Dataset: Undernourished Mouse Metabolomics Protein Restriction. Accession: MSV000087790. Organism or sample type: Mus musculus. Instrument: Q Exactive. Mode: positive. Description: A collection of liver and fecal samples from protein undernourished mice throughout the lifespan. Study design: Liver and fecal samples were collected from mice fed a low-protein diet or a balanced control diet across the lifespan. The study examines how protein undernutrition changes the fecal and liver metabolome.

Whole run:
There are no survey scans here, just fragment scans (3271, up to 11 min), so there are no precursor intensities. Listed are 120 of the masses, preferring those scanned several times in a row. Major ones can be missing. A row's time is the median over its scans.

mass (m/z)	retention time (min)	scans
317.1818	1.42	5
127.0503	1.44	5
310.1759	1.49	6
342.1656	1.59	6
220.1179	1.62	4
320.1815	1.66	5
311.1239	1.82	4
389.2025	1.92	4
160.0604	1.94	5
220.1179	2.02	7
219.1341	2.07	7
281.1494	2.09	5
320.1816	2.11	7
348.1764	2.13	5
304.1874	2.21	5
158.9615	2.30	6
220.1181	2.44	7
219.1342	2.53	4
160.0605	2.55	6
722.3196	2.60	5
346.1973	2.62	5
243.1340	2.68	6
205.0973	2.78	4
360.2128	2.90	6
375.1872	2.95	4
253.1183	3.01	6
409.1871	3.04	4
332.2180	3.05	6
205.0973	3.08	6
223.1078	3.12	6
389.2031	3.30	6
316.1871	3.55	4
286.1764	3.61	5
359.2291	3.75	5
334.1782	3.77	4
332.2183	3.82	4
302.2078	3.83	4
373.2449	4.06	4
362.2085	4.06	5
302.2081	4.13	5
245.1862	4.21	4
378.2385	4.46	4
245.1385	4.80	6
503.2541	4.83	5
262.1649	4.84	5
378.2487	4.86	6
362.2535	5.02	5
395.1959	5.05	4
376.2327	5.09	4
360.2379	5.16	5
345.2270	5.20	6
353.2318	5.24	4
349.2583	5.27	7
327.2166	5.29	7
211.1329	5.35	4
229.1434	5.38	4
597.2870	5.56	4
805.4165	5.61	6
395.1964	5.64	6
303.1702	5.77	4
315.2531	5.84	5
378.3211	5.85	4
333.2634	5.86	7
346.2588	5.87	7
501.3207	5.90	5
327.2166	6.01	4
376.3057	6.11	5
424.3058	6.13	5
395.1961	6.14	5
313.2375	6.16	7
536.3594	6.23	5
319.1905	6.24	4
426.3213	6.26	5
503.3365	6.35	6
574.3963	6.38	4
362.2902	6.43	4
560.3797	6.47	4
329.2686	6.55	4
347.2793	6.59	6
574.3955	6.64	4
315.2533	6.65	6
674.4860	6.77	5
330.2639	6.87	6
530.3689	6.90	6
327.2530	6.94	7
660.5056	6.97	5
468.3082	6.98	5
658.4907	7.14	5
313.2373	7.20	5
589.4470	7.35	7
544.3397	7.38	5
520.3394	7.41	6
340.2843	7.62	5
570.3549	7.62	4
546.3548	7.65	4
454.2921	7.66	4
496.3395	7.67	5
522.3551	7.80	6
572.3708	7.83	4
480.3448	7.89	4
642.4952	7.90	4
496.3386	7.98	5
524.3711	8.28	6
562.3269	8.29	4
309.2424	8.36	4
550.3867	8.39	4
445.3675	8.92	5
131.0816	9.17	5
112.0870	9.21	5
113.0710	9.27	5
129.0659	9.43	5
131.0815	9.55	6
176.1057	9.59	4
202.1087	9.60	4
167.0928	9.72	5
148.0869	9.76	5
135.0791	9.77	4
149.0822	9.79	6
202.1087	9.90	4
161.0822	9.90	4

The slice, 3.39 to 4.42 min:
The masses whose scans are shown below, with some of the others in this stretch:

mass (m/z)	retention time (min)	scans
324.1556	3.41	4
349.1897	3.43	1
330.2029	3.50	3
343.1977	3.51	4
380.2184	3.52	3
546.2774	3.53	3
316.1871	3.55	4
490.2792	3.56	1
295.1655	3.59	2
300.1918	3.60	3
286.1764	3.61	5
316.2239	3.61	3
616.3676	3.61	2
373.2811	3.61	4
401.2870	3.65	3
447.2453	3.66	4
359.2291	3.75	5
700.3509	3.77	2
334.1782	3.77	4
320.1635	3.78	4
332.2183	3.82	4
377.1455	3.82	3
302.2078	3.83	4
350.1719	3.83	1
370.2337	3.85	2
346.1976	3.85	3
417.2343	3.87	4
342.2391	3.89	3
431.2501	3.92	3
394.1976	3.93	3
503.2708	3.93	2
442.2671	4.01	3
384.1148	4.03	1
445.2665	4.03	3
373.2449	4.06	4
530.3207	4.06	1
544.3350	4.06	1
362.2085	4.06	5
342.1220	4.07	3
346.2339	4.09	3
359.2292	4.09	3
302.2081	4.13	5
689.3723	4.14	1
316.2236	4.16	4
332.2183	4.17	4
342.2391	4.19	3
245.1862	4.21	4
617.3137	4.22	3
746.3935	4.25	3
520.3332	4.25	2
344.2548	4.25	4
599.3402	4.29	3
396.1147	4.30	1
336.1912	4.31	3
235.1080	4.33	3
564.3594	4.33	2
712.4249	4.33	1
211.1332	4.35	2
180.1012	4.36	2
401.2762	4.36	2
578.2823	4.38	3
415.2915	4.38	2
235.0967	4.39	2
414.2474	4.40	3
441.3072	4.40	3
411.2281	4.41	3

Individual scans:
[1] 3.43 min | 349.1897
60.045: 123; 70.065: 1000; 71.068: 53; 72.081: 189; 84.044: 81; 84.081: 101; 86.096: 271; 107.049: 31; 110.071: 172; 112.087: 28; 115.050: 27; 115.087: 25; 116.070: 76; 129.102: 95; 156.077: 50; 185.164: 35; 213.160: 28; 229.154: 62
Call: Low-mass fragments fit 110.071 C5H8N3+, 86.096 C5H12N+, 72.081 C4H10N+, 70.065 C4H8N+, 60.045 C2H6NO+. Often a marker: 110.071 (histidine immonium), 86.096 (leucine or isoleucine immonium), 70.065 (proline immonium); isomers are possible. No confident formula. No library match.

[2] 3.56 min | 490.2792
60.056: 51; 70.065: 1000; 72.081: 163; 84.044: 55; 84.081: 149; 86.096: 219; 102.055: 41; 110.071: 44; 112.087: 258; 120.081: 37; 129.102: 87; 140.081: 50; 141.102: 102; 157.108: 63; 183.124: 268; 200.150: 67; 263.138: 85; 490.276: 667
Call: Low-mass fragments fit 112.087 C5H10N3+, 86.096 C5H12N+, 84.081 C5H10N+, 72.081 C4H10N+, 70.065 C4H8N+. Often a marker: 86.096 (leucine or isoleucine immonium), 70.065 (proline immonium); isomers are possible. Tentative formulas, best first: C22H41ClN5O5+ 0.13. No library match.

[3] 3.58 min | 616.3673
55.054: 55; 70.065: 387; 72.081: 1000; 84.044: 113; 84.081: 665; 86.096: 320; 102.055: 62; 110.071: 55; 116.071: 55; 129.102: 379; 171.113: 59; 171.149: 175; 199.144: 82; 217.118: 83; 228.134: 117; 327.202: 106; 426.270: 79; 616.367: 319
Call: Low-mass fragments fit 129.102 C6H13N2O+, 86.096 C5H12N+, 84.081 C5H10N+, 72.081 C4H10N+, 70.065 C4H8N+. Often a marker: 86.096 (leucine or isoleucine immonium), 84.081 (lysine or pipecolate immonium), 70.065 (proline immonium); isomers are possible. Tentative formulas, best first: C30H51N5NaO7+ 0.11. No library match.

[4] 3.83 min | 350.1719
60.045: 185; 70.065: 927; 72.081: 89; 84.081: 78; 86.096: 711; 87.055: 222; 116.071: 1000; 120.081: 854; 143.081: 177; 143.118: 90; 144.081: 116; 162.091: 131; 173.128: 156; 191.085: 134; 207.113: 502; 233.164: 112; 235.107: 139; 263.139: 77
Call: [M+H]+ of C17H23N3O5; probably Ser-Phe-Pro, NC(CO)C(=O)NC(Cc1ccccc1)C(=O)N1CCCC1C(=O)O or a near isomer. (p = 0.73) Class: Carboxylic acids and derivatives.

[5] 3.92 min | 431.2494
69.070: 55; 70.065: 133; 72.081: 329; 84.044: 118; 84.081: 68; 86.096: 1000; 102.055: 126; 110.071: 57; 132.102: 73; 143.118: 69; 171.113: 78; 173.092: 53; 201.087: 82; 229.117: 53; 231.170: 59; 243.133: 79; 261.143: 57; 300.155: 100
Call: [M+H]+ of C19H34N4O7; a weak lead is CCC(C)C(N)C(=O)NC(C)C(=O)NC(C(=O)NC(CCC(=O)O)C(=O)O)C(C)C or something close to it. (p = 0.51)

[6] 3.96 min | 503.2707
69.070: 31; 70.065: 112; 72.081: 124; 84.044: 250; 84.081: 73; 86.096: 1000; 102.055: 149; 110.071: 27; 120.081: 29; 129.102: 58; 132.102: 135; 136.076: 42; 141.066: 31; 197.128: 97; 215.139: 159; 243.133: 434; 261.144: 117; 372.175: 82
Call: [M+H]+ of C22H38N4O9; a weak lead is CC(C)CC(N)C(=O)NC(CCC(=O)O)C(=O)NC(CCC(=O)O)C(=O)NC(CC(C)C)C(=O)O or something close to it. (p = 0.52). Class: Polypeptides.
Structure candidates for C22H38N4O9 [M+H]+, most likely first:
0.34 CC(C)CC(N)C(=O)NC(CCC(=O)O)C(=O)NC(CCC(=O)O)C(=O)NC(CC(C)C)C(=O)O
0.66 other

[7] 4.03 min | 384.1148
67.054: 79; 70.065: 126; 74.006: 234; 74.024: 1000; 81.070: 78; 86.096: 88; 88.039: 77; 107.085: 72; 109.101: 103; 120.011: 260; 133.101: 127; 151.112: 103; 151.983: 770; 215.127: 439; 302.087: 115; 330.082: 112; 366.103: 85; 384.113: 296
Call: Neutral losses: 3 H2O to 330.082. Low-mass fragments fit 151.112 C10H15O+, 133.101 C10H13+, 109.101 C8H13+, 74.024 C2H4NO2+, 70.065 C4H8N+. Tentative formulas, best first: C14H26NO7S2+ 0.85. Top candidate: [M+H]+ of C14H25NO7S2. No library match.

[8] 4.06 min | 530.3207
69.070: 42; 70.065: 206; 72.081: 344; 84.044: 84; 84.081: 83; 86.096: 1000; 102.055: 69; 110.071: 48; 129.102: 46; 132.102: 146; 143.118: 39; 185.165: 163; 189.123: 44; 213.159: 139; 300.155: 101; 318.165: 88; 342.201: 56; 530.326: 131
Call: Likely formula C24H43N5O8 ([M+H]+, ion C24H44N5O8+). (p = 0.76)

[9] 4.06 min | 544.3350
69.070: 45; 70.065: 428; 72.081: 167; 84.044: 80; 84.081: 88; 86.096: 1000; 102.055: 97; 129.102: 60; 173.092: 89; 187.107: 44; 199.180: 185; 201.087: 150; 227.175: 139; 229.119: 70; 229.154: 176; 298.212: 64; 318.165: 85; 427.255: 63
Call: Likely formula C25H45N5O8 ([M+H]+, ion C25H46N5O8+). (p = 0.90)

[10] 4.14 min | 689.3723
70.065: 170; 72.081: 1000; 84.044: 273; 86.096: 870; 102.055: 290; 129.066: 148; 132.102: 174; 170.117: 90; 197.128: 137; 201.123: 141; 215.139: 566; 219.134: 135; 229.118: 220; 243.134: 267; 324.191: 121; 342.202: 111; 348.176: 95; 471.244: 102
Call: Likely formula C30H52N6O12 ([M+H]+, ion C30H53N6O12+). (p = 0.89) Class: Carboxylic acids and derivatives.

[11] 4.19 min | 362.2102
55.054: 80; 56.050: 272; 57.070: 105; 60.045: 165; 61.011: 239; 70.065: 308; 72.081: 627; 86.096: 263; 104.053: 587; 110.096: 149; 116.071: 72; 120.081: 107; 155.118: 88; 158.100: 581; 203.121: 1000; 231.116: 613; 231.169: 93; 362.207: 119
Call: Likely formula C16H31N3O4S ([M+H]+, ion C16H32N3O4S+). (p = 0.98)

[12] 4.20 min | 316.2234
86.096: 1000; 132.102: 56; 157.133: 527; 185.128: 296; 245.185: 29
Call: Likely formula C15H29N3O4 ([M+H]+, ion C15H30N3O4+). (p = 0.99).
Structure candidates for C15H29N3O4 [M+H]+, most likely first:
0.08 Ala-Ile-Ile, CCC(C)C(NC(=O)C(NC(=O)C(C)N)C(C)CC)C(=O)O
0.06 Ala-Ile-Leu, CCC(C)C(NC(=O)C(C)N)C(=O)NC(CC(C)C)C(=O)O
0.05 Ala-Leu-Ile, CCC(C)C(NC(=O)C(CC(C)C)NC(=O)C(C)N)C(=O)O
0.03 Ala-Leu-Leu, CC(C)CC(NC(=O)C(CC(C)C)NC(=O)C(C)N)C(=O)O
0.78 other

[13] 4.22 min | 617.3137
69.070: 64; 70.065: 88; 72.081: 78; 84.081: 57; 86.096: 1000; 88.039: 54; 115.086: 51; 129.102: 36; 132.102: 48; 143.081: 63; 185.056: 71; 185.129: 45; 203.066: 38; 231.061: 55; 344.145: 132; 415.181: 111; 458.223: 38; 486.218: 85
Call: Likely formula C26H44N6O11 ([M+H]+, ion C26H45N6O11+). (p = 0.98)

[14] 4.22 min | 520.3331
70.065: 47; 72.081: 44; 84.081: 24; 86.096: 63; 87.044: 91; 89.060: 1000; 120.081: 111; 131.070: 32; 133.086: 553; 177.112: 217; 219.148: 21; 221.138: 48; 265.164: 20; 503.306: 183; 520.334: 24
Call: Ion formula C22H50NO12+; adduct and structure open. (p = 0.98) Class: Organooxygen compounds.

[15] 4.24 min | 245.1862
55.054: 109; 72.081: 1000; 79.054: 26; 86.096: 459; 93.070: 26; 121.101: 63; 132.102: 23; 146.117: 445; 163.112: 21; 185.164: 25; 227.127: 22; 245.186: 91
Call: Likely formula C12H24N2O3 ([M+H]+, ion C12H25N2O3+). (p = 0.98) Class: Carboxylic acids and derivatives.

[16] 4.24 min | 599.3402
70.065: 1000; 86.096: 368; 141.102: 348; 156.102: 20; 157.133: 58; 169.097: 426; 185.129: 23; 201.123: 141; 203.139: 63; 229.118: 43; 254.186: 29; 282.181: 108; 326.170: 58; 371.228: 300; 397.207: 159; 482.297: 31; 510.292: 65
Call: Likely formula C27H46N6O9 ([M+H]+, ion C27H47N6O9+). (p = 0.99) Class: Polypeptides.

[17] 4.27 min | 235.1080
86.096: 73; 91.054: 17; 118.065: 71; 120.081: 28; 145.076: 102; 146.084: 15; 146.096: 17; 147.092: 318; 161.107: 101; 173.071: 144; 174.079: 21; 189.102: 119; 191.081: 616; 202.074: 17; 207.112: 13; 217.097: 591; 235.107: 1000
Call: Ion formula C12H15N2O3+; adduct and structure open. (p = 1.00) Class: Diazanaphthalenes.

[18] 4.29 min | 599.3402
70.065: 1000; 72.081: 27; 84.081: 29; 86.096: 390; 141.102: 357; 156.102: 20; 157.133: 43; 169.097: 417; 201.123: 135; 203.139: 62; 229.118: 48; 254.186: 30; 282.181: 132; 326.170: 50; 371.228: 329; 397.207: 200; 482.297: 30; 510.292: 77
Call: Likely formula C27H46N6O9 ([M+H]+, ion C27H47N6O9+). (p = 0.99) Class: Polypeptides.

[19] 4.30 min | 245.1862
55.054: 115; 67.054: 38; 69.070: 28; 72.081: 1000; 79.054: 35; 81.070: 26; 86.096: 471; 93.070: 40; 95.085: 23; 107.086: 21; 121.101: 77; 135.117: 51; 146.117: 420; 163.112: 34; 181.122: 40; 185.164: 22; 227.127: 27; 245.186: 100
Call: Likely formula C12H24N2O3 ([M+H]+, ion C12H25N2O3+). (p = 0.97) Class: Carboxylic acids and derivatives.

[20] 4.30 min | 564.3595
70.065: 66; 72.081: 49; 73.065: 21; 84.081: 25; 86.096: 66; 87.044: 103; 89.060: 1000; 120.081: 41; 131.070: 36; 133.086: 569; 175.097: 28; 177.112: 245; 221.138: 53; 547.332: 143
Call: Ion formula C24H54NO13+; adduct and structure open. (p = 1.00) Class: Organooxygen compounds.

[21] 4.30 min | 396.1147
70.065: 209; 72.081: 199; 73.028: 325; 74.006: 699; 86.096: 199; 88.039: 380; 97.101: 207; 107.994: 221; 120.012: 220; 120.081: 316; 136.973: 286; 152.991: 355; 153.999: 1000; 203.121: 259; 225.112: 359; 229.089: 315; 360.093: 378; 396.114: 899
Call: Neutral losses: 2 H2O to 360.093. Ion formula probably C15H26NO7S2+. (p = 0.66).
Structure candidates for C15H25NO7S2 [M+H]+, most likely first:
0.11 NC(CSSC(CC(=O)CCCCCCCC(=O)O)C(=O)O)C(=O)O (in silico)
0.89 other

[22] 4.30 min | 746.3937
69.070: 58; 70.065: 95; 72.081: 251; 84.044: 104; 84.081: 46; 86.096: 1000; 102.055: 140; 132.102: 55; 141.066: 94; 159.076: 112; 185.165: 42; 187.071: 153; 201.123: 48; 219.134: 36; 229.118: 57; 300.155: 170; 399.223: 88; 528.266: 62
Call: Likely formula C32H55N7O13 ([M+H]+, ion C32H56N7O13+). (p = 0.95) Class: Carboxylic acids and derivatives.

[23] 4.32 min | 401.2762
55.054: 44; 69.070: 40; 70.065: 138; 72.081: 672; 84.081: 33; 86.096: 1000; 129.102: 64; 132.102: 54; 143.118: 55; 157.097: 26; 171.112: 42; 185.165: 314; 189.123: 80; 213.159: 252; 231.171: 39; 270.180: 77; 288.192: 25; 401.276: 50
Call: Likely formula C19H36N4O5 ([M+H]+, ion C19H37N4O5+). (p = 0.97) Class: Polypeptides.

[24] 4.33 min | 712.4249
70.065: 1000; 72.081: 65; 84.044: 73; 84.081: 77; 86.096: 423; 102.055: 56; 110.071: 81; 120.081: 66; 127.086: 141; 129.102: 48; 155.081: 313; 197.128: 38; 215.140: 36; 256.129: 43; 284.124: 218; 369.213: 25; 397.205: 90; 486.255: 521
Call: Likely formula C33H57N7O10 ([M+H]+, ion C33H58N7O10+). (p = 0.85)

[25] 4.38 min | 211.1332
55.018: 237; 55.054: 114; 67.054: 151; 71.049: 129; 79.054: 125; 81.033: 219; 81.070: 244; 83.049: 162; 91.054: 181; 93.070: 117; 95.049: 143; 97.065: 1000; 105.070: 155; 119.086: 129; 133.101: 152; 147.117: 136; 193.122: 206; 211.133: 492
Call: Likely formula C12H18O3 ([M+H]+, ion C12H19O3+). (p = 0.74)

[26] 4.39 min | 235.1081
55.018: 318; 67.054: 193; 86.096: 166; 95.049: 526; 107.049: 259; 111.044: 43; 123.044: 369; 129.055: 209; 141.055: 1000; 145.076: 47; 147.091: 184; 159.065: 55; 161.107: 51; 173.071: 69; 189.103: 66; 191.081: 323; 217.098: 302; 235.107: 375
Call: Ion formula C12H15N2O3+; adduct and structure open. (p = 0.98).
Structure candidates for C12H14N2O3 [M+H]+, most likely first:
0.07 RH-1, CC1=C(N2CC2)C(=O)C(CO)=C(N2CC2)C1=O
0.06 4-(2-hydroxyethyl)-6,7-dimethyl-1H-quinoxaline-2,3-dione, Cc1cc2[nH]c(=O)c(=O)n(CCO)c2cc1C
0.87 other

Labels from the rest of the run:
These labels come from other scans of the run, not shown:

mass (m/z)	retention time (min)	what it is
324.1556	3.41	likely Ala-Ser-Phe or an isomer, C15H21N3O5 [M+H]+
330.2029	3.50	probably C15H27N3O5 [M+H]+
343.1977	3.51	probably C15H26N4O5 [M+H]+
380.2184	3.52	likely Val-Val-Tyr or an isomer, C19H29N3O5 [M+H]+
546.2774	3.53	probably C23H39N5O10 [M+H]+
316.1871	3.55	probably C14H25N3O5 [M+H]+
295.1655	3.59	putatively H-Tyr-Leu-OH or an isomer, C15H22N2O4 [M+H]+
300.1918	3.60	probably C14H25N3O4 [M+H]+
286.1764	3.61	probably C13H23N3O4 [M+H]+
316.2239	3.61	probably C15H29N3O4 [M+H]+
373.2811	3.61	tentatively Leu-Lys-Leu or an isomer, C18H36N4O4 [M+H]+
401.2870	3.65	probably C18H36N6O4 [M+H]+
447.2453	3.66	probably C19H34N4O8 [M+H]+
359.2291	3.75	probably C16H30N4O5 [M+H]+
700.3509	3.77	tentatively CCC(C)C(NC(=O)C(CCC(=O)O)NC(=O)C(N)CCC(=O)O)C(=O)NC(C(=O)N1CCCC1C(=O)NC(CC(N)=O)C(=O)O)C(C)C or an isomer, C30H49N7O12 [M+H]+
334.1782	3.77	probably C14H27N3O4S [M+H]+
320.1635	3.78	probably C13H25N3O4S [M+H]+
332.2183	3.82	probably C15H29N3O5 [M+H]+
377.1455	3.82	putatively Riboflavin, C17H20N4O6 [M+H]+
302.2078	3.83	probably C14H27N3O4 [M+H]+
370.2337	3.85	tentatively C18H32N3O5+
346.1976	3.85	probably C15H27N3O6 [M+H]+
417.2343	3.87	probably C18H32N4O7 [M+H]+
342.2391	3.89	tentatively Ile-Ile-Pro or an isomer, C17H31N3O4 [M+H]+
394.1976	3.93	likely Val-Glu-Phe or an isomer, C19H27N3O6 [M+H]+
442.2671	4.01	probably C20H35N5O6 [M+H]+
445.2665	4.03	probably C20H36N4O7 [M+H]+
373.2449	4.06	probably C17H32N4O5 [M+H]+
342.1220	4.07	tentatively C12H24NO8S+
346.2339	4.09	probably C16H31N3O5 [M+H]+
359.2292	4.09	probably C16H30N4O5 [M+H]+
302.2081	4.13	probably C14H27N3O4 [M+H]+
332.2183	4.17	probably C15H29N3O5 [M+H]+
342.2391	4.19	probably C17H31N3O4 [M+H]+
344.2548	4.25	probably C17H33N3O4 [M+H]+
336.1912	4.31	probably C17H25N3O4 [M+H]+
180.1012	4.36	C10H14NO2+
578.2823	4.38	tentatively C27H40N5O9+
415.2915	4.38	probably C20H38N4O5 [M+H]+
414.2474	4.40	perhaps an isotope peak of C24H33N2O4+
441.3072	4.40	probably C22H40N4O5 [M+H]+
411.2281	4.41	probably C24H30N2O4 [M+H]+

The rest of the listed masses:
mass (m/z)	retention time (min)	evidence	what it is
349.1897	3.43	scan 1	unknown
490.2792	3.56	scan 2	unknown
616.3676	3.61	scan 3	unknown
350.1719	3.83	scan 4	likely Ser-Phe-Pro or an isomer, C17H23N3O5 [M+H]+
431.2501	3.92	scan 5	tentatively CCC(C)C(N)C(=O)NC(C)C(=O)NC(C(=O)NC(CCC(=O)O)C(=O)O)C(C)C or an isomer, C19H34N4O7 [M+H]+
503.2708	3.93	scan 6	tentatively CC(C)CC(N)C(=O)NC(CCC(=O)O)C(=O)NC(CCC(=O)O)C(=O)NC(CC(C)C)C(=O)O or an isomer, C22H38N4O9 [M+H]+
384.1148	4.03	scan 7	unknown
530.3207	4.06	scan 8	probably C24H43N5O8 [M+H]+
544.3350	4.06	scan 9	probably C25H45N5O8 [M+H]+
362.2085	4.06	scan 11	probably C16H31N3O4S [M+H]+
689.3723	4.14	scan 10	probably C30H52N6O12 [M+H]+
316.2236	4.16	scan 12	probably C15H29N3O4 [M+H]+
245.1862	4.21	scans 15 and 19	probably C12H24N2O3 [M+H]+
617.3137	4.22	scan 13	probably C26H44N6O11 [M+H]+
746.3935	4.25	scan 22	probably C32H55N7O13 [M+H]+
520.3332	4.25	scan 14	C22H50NO12+
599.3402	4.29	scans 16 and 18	probably C27H46N6O9 [M+H]+
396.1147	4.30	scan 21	tentatively C15H26NO7S2+
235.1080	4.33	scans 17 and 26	C12H15N2O3+
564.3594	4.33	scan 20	C24H54NO13+
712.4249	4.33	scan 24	probably C33H57N7O10 [M+H]+
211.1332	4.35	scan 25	probably C12H18O3 [M+H]+
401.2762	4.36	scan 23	probably C19H36N4O5 [M+H]+
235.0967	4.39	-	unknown